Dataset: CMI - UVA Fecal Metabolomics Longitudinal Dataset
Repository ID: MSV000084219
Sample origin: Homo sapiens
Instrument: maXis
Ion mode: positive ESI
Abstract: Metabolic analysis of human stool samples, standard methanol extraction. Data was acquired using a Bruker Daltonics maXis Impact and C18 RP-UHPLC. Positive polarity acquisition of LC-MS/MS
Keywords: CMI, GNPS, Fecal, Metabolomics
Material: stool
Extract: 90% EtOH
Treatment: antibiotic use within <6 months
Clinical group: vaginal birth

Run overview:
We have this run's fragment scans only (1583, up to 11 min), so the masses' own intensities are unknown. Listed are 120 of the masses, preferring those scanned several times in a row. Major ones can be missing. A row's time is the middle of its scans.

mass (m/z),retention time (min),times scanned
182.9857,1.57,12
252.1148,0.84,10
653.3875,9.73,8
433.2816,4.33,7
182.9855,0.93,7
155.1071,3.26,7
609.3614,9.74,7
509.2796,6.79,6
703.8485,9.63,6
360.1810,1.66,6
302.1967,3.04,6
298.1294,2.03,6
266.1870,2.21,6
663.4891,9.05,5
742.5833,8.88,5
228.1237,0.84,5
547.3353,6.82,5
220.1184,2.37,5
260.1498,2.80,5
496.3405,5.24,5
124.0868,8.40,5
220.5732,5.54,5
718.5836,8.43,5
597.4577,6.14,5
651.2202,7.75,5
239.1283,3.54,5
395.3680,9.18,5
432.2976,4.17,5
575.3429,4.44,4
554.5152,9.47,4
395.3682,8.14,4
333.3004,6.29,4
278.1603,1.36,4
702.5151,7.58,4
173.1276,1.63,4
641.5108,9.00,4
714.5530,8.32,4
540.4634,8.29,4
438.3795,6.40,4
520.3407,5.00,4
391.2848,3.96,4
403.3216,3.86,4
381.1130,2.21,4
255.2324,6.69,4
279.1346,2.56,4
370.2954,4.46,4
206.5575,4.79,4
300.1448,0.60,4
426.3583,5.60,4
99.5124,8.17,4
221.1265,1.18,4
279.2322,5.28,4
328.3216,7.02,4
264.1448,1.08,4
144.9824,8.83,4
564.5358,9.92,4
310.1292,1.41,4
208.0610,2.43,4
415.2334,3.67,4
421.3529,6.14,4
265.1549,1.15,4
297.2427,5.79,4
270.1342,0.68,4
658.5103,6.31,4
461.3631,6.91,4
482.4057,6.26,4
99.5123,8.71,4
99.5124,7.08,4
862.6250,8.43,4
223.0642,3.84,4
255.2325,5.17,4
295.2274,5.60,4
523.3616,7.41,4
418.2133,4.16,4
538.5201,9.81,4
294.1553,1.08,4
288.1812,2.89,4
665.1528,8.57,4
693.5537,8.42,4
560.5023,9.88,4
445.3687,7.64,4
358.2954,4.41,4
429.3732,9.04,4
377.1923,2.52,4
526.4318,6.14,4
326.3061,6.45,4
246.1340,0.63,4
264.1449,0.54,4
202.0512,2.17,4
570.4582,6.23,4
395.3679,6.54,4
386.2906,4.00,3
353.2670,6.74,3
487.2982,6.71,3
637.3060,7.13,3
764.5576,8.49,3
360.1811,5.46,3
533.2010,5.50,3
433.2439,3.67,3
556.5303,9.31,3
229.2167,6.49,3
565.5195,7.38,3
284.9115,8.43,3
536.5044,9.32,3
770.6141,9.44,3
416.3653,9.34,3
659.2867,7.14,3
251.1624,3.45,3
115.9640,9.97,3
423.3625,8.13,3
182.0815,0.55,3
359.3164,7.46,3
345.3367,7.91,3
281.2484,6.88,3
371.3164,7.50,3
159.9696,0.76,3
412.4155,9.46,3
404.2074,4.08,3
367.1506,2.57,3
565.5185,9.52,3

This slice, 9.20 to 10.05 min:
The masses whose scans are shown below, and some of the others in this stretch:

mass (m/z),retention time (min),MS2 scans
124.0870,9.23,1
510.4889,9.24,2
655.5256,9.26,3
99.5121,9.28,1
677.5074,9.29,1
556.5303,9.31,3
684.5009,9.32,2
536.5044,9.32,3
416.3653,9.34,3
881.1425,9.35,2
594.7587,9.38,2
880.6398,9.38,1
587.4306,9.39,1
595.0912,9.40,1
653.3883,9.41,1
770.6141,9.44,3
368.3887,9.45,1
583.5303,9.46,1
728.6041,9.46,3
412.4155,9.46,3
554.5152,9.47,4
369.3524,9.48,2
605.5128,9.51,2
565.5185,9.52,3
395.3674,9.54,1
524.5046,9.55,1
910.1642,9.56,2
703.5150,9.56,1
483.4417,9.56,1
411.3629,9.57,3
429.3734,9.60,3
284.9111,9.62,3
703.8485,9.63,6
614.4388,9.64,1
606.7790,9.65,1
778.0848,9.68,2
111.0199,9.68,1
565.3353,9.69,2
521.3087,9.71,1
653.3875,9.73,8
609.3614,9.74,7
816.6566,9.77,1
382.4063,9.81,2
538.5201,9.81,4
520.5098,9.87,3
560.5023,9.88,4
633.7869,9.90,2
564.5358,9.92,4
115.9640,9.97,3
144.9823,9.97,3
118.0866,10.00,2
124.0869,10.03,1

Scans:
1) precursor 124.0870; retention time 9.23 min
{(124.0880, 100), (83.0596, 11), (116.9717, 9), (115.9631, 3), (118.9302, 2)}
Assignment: The ion is C6H10N3+. This scan alone may not settle the call.

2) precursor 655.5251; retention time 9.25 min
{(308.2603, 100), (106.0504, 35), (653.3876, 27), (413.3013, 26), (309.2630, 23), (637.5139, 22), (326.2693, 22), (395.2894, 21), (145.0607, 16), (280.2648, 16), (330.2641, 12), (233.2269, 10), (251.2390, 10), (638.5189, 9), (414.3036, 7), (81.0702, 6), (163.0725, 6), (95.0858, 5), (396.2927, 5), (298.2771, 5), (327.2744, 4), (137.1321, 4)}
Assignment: Likely formula C37H70N2O7 ([M+H]+, ion C37H71N2O7+). (p = 0.98). Class: Carboxylic acids and derivatives.
Fragment ions: 81.0702 = C6H9+; 95.0858 = C7H11+; 106.0504 = C3H8NO3+; 137.1321 = C10H17+; 145.0607 = C5H9N2O3+; 233.2269 = C17H29+; 280.2648 = C18H34NO+; 326.2693 = C19H36NO3+; 330.2641 = C18H36NO4+; 395.2894 = C22H39N2O4+; 413.3013 = C22H41N2O5+; 637.5139 = C37H69N2O6+
Candidates for C37H70N2O7 [M+H]+, with the chance of each: CC(C)CCCCCCCCCCCC(=O)OC(CCCCCCCCCCCC(C)C)CC(=O)NCC(=O)NC(CO)C(=O)O, p=45%; NAGlySer 15:0/17:0, CCCCCCCCCCCCCCC(=O)OC(CCCCCCCC)CCCCCCCC(=O)NCC(=O)NC(CO)C(=O)O, p=7%; something else, p=48%

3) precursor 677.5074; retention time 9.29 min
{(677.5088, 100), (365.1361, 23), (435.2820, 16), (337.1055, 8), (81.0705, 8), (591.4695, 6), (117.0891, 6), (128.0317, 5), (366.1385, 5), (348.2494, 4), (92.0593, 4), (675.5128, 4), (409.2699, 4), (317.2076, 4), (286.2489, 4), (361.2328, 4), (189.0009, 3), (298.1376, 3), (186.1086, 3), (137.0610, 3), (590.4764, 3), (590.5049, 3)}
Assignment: Comes out with scan 2, and together they fit one molecule, C37H70N2O7, as [M+H]+ there and [M+Na]+ here. So this ion is probably C37H70N2NaO7+.

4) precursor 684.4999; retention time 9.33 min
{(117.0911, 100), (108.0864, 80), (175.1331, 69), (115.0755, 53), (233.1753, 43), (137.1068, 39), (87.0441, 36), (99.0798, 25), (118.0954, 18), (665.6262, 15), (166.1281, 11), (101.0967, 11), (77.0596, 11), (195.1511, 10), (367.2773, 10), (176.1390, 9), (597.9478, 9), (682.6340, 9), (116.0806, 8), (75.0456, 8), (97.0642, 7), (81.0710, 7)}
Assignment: By mass alone: 117.0911 C6H13O2+, 115.0755 C6H11O2+, 101.0967 C6H13O+, 87.0441 C4H7O2+, 77.0596 C3H9O2+.

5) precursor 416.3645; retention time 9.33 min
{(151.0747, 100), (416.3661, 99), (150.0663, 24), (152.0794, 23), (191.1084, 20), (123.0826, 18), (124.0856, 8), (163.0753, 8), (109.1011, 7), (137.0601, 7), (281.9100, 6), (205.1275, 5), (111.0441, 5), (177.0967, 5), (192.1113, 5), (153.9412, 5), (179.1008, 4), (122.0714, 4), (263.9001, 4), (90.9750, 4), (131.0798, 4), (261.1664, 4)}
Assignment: By mass alone: 137.0601 C8H9O2+, 111.0441 C6H7O2+, 109.1011 C8H13+.

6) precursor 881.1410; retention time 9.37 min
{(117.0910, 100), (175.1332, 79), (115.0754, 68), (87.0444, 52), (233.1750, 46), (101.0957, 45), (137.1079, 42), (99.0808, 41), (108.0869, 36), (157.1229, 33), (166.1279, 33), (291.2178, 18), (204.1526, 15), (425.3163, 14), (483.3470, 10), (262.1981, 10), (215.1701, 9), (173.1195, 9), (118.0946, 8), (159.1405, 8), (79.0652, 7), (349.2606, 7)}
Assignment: By mass alone: 157.1229 C9H17O2+, 137.1079 C8H13N2+, 117.0910 C6H13O2+, 115.0754 C6H11O2+, 99.0808 C6H11O+, 87.0444 C4H7O2+.

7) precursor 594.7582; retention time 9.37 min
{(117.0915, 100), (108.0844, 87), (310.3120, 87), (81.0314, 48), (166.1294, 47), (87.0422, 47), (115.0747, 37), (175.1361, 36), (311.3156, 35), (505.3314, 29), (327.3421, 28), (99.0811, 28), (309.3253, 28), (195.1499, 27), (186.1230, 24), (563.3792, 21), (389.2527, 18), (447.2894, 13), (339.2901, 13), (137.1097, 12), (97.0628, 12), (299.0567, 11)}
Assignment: By mass alone: 117.0915 C6H13O2+, 99.0811 C6H11O+.

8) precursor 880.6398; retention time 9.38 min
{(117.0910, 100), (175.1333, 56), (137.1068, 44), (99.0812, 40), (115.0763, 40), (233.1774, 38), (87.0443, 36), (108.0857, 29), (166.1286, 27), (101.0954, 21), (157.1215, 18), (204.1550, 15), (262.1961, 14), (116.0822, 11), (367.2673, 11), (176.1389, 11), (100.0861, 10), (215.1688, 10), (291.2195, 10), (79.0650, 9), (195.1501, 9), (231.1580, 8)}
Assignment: By mass alone: 117.0910 C6H13O2+, 87.0443 C4H7O2+.

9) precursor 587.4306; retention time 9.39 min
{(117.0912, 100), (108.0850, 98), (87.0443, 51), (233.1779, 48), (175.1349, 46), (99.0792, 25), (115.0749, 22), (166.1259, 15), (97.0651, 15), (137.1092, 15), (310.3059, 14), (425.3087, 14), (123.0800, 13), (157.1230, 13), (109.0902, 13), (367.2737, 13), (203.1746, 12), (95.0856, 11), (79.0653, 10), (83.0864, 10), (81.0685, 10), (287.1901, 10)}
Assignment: By mass alone: 157.1230 C9H17O2+, 117.0912 C6H13O2+, 97.0651 C6H9O+, 95.0856 C7H11+, 87.0443 C4H7O2+.

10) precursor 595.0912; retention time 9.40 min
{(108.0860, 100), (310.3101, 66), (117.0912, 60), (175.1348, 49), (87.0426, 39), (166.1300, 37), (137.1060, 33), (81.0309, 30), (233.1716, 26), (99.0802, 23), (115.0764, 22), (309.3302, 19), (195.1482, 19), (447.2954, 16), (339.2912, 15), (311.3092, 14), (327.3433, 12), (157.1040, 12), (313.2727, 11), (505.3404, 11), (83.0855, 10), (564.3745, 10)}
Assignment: By mass alone: 117.0912 C6H13O2+, 83.0855 C6H11+.

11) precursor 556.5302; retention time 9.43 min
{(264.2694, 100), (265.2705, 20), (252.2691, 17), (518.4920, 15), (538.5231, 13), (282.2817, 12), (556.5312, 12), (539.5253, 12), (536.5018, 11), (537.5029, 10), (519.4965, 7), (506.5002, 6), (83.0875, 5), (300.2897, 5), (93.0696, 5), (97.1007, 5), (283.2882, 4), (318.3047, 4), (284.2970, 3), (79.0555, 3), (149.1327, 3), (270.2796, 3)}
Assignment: A weak lead: Cer 34:0;O3, C34H69NO4, [M+H]+. (p = 0.56).
Fragment ions: 93.0696 = C7H9+; 97.1007 = C7H13+; 252.2691 = C17H34N+; 264.2694 = C18H34N+; 300.2897 = C18H38NO2+; 556.5312 = precursor

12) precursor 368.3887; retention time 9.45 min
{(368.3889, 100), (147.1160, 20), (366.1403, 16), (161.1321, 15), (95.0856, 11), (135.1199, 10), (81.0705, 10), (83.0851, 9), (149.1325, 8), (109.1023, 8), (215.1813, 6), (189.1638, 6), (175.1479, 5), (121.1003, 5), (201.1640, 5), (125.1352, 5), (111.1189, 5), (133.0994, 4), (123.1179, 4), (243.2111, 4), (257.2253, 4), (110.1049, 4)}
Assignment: Best ion formula, uncertain: C24H50NO+. This spectrum alone may not be enough to confirm it.

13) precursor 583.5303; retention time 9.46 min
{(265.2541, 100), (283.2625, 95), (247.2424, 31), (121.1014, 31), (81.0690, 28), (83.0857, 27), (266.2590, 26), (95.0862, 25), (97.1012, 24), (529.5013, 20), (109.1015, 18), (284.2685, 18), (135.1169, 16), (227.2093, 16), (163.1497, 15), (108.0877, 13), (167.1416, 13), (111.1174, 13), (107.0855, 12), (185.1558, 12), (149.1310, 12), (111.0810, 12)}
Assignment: Likely formula C36H70O5 ([M+H]+, ion C36H71O5+). (p = 0.91). Class: Fatty Acyls.
Fragment ions: 83.0857 = C6H11+; 95.0862 = C7H11+; 97.1012 = C7H13+; 107.0855 = C8H11+; 109.1015 = C8H13+; 111.0810 = C7H11O+; 111.1174 = C8H15+; 121.1014 = C9H13+; 135.1169 = C10H15+; 247.2424 = C18H31+; 283.2625 = C18H35O2+
Candidates for C36H70O5 [M+H]+, with the chance of each: 12-(12-hydroxyoctadecanoyloxy)octadecanoic acid, CCCCCCC(O)CCCCCCCCCCC(=O)OC(CCCCCC)CCCCCCCCCCC(=O)O, p=13%; 12-(7-hydroxyoctadecanoyloxy)octadecanoic acid, CCCCCCCCCCCC(O)CCCCCC(=O)OC(CCCCCC)CCCCCCCCCCC(=O)O, p=6%; something else, p=81%

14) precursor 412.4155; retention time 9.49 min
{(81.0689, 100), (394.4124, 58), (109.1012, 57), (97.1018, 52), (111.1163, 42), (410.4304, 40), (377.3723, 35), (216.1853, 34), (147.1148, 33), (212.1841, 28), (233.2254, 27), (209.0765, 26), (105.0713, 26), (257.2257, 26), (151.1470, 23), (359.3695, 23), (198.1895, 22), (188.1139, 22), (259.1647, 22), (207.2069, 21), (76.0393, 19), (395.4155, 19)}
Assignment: Best ion formula, uncertain: C26H54NO2+.

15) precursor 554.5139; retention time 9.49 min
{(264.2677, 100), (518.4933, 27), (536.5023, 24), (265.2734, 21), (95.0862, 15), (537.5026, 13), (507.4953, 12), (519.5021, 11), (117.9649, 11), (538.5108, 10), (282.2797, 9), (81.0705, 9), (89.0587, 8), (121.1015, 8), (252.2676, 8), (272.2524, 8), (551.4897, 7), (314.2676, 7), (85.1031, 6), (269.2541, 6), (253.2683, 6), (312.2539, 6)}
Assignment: The ion is C34H68NO4+.

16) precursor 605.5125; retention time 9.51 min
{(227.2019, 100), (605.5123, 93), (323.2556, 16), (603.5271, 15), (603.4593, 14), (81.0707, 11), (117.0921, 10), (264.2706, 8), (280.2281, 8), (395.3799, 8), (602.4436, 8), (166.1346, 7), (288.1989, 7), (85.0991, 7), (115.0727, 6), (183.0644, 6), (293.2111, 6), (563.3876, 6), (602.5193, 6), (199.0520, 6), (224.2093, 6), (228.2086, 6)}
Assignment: Elutes with scan 13, and together they fit one molecule, C36H70O5, as [M+H]+ there and [M+Na]+ here. So this ion is probably C36H70NaO5+.

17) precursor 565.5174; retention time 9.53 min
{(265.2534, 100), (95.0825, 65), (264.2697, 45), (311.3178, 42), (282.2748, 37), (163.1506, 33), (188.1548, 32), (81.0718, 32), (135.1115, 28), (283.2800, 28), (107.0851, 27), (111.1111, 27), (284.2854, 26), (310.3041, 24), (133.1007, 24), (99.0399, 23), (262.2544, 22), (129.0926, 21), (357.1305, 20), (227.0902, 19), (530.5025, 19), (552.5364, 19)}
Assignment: Best ion formula, uncertain: C36H69O4+. This scan alone may not settle the call.

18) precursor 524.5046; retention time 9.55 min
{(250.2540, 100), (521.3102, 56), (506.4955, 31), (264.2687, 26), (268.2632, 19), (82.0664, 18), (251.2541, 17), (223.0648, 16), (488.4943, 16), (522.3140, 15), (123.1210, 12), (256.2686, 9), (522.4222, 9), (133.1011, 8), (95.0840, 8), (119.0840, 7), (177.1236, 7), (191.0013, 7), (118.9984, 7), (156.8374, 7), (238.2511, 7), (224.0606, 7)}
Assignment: Likely formula C33H65NO3 ([M+H]+, ion C33H66NO3+). (p = 0.83). Class: Sphingolipids.
Fragment ions: 133.1011 = C10H13+; 250.2540 = C17H32N+; 264.2687 = C18H34N+; 268.2632 = C17H34NO+; 506.4955 = C33H64NO2+

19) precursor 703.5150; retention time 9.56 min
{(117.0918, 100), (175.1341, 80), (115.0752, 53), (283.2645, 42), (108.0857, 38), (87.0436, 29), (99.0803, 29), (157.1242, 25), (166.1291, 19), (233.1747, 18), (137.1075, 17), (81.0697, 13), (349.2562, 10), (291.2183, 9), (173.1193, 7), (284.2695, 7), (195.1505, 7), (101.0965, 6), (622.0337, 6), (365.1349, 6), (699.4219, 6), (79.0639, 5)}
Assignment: By mass alone: 137.1075 C8H13N2+, 115.0752 C6H11O2+, 101.0965 C6H13O+, 99.0803 C6H11O+, 87.0436 C4H7O2+, 81.0697 C6H9+.

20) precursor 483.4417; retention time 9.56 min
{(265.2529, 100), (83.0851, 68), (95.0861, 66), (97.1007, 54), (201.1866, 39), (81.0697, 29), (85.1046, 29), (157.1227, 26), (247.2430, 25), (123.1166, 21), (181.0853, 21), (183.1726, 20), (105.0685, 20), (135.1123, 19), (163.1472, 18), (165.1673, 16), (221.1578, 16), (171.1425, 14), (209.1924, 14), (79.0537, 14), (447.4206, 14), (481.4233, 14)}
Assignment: Best ion formula, uncertain: C30H59O4+.

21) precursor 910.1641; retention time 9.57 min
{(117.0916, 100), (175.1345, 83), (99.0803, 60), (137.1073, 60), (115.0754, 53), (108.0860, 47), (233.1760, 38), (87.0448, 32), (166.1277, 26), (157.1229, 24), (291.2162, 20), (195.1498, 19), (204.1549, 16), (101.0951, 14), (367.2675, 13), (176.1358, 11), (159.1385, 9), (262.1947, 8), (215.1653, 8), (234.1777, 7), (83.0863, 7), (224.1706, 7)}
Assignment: By mass alone: 159.1385 C9H19O2+, 157.1229 C9H17O2+, 137.1073 C8H13N2+, 117.0916 C6H13O2+, 115.0754 C6H11O2+, 99.0803 C6H11O+, 87.0448 C4H7O2+, 83.0863 C6H11+.

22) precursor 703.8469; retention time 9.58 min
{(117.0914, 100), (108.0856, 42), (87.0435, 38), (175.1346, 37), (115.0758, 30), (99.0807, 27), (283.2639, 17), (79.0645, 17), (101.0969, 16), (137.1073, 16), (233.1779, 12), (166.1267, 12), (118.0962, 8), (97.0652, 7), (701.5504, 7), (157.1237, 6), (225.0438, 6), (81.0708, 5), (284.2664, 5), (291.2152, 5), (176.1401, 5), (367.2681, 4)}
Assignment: By mass alone: 137.1073 C8H13N2+, 117.0914 C6H13O2+, 115.0758 C6H11O2+, 99.0807 C6H11O+, 97.0652 C6H9O+, 87.0435 C4H7O2+.

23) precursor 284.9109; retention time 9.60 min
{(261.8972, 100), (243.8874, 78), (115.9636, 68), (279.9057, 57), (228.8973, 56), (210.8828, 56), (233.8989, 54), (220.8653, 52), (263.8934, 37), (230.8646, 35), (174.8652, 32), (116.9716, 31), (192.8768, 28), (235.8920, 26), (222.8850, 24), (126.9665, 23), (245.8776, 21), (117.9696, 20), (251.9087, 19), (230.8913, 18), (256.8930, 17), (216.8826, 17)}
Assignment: Reads as inorganic or metal-containing ion. (p = 0.65)

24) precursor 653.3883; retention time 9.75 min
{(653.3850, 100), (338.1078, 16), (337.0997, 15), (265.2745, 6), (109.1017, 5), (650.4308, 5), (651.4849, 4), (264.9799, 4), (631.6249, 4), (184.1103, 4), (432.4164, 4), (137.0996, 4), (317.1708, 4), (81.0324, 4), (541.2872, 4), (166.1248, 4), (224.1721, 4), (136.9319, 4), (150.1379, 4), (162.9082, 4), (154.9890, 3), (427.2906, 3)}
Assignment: By mass alone: 109.1017 C8H13+.

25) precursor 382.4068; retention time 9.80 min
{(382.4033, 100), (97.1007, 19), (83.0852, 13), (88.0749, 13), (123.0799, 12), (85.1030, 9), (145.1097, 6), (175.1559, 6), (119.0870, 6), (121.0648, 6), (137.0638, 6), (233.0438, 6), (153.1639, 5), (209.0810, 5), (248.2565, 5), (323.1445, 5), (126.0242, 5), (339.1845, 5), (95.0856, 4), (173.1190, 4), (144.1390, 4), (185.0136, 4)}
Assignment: By mass alone: 153.1639 C11H21+, 144.1390 C8H18NO+, 121.0648 C8H9O+, 97.1007 C7H13+, 95.0856 C7H11+, 83.0852 C6H11+.

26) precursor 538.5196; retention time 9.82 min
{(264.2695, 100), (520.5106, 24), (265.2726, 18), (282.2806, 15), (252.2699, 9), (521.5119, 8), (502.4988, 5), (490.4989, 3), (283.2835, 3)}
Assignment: Fragments are those of a ceramide. Mass fits Cer 18:1;O2/16:0, C34H67NO3, as [M+H]+. Double-bond positions are not determined.
Fragment ions: 264.2695 = C18H34N+; 282.2806 = C18H36NO+; 502.4988 = C34H64NO+; 520.5106 = C34H66NO2+

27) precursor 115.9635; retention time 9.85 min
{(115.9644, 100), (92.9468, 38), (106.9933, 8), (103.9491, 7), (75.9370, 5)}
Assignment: Reads as inorganic or metal-containing ion. (p = 0.65)

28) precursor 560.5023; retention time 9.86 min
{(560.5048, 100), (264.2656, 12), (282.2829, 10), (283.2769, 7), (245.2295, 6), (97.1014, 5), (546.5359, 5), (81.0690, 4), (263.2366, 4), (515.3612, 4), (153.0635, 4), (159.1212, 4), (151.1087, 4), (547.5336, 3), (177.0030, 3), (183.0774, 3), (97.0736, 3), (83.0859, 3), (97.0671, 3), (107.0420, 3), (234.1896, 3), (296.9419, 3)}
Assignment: Appears at about the same time as scan 26, and the two masses fit one molecule, C34H67NO3, as [M+H]+ there and [M+Na]+ here. Without that clue: Best ion formula, uncertain: C36H66NO3+. This scan alone may not settle the call.

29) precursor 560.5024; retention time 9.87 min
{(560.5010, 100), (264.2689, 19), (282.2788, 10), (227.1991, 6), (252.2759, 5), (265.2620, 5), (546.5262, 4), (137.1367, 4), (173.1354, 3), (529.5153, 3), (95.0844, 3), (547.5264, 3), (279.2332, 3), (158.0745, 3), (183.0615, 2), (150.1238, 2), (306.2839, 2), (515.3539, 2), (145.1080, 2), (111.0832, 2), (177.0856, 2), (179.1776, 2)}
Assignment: Appears at about the same time as scan 26, and the two masses fit one molecule, C34H67NO3, as [M+H]+ there and [M+Na]+ here. From this scan alone: Best ion formula, uncertain: C36H66NO3+. This scan alone may not settle the call.

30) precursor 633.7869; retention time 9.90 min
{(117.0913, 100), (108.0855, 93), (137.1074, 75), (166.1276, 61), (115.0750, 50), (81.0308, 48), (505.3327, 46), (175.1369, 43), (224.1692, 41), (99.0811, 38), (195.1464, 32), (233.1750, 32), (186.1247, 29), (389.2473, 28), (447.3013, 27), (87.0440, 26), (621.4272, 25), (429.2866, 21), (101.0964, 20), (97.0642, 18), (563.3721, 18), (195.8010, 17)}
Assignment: By mass alone: 137.1074 C8H13N2+, 117.0913 C6H13O2+, 101.0964 C6H13O+, 99.0811 C6H11O+, 87.0440 C4H7O2+.

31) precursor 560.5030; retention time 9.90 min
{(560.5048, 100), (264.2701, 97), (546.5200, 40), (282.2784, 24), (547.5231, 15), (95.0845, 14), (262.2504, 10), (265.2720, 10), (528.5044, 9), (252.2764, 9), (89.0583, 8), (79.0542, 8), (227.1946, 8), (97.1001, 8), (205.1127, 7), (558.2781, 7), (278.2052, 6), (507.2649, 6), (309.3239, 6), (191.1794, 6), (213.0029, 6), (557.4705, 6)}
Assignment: Appears at about the same time as scan 26, and the two masses fit one molecule, C34H67NO3, as [M+H]+ there and [M+Na]+ here. Without that clue: Best ion formula, uncertain: C36H66NO3+.

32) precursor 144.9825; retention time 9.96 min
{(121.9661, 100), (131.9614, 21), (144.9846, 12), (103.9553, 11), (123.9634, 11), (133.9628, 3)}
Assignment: Reads as inorganic or metal-containing ion. (p = 0.80)

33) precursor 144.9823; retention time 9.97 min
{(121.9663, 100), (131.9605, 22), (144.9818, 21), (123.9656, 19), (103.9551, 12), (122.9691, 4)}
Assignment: Reads as inorganic or metal-containing ion. (p = 0.80)

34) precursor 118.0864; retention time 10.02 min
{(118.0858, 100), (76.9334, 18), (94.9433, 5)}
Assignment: The ion is C5H12NO2+. This scan alone may not settle the call.

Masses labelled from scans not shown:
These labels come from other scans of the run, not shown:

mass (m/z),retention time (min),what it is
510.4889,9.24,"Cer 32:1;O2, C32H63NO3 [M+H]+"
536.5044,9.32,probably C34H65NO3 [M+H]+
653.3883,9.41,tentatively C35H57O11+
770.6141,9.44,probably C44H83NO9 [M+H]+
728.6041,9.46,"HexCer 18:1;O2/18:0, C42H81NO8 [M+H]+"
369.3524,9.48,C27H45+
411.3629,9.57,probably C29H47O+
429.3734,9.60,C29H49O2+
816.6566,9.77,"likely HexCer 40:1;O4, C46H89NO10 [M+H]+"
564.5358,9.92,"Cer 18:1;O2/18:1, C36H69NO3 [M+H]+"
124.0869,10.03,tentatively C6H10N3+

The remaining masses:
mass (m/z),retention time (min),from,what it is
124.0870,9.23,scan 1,probably C6H10N3+
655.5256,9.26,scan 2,probably C37H70N2O7 [M+H]+
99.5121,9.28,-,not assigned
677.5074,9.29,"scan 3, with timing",probably [M+Na]+ of the molecule that gives 655.5256 (C37H70N2O7)
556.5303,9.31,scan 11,"tentatively Cer 34:0;O3, C34H69NO4 [M+H]+"
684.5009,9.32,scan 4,not assigned
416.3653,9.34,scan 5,not assigned
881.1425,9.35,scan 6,not assigned
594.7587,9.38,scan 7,not assigned
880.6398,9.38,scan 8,not assigned
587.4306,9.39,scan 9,not assigned
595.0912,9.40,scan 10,not assigned
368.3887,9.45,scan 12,tentatively C24H50NO+
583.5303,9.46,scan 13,probably C36H70O5 [M+H]+
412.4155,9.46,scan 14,tentatively C26H54NO2+
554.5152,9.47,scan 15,probably C34H68NO4+
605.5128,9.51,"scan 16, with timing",probably [M+Na]+ of the molecule that gives 583.5303 (C36H70O5)
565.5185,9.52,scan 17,tentatively C36H69O4+
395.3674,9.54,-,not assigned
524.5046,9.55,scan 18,probably C33H65NO3 [M+H]+
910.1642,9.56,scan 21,not assigned
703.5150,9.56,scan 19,not assigned
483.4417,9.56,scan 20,tentatively C30H59O4+
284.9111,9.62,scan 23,probably an inorganic or metal-containing ion
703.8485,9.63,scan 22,not assigned
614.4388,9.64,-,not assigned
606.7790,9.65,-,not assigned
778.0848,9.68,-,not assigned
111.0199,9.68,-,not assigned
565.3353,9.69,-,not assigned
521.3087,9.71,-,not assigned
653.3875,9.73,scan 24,not assigned
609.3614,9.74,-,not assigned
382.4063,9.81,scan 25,not assigned
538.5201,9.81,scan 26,"Cer 18:1;O2/16:0, C34H67NO3 [M+H]+"
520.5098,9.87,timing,probably [M+H-H2O]+ of the molecule that gives 538.5201 (Cer 18:1;O2/16:0)
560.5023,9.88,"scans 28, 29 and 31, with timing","tentatively C36H66NO3+, though it may just be [M+Na]+ of the molecule that gives 538.5201 (Cer 18:1;O2/16:0)"
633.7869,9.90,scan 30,not assigned
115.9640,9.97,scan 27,probably an inorganic or metal-containing ion
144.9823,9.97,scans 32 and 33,probably an inorganic or metal-containing ion
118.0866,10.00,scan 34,probably C5H12NO2+

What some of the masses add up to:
- At 9.26 min, 2 masses probably come from one molecule, C37H70N2O7: 655.5256 [M+H]+ and 677.5074 [M+Na]+.
- At 9.46 min, 2 masses probably come from one molecule, C36H70O5: 583.5303 [M+H]+ and 605.5128 [M+Na]+.
- At 9.81 min, 2 masses probably come from one molecule, Cer 18:1;O2/16:0 (C34H67NO3): 538.5201 [M+H]+ and 520.5098 [M+H-H2O]+.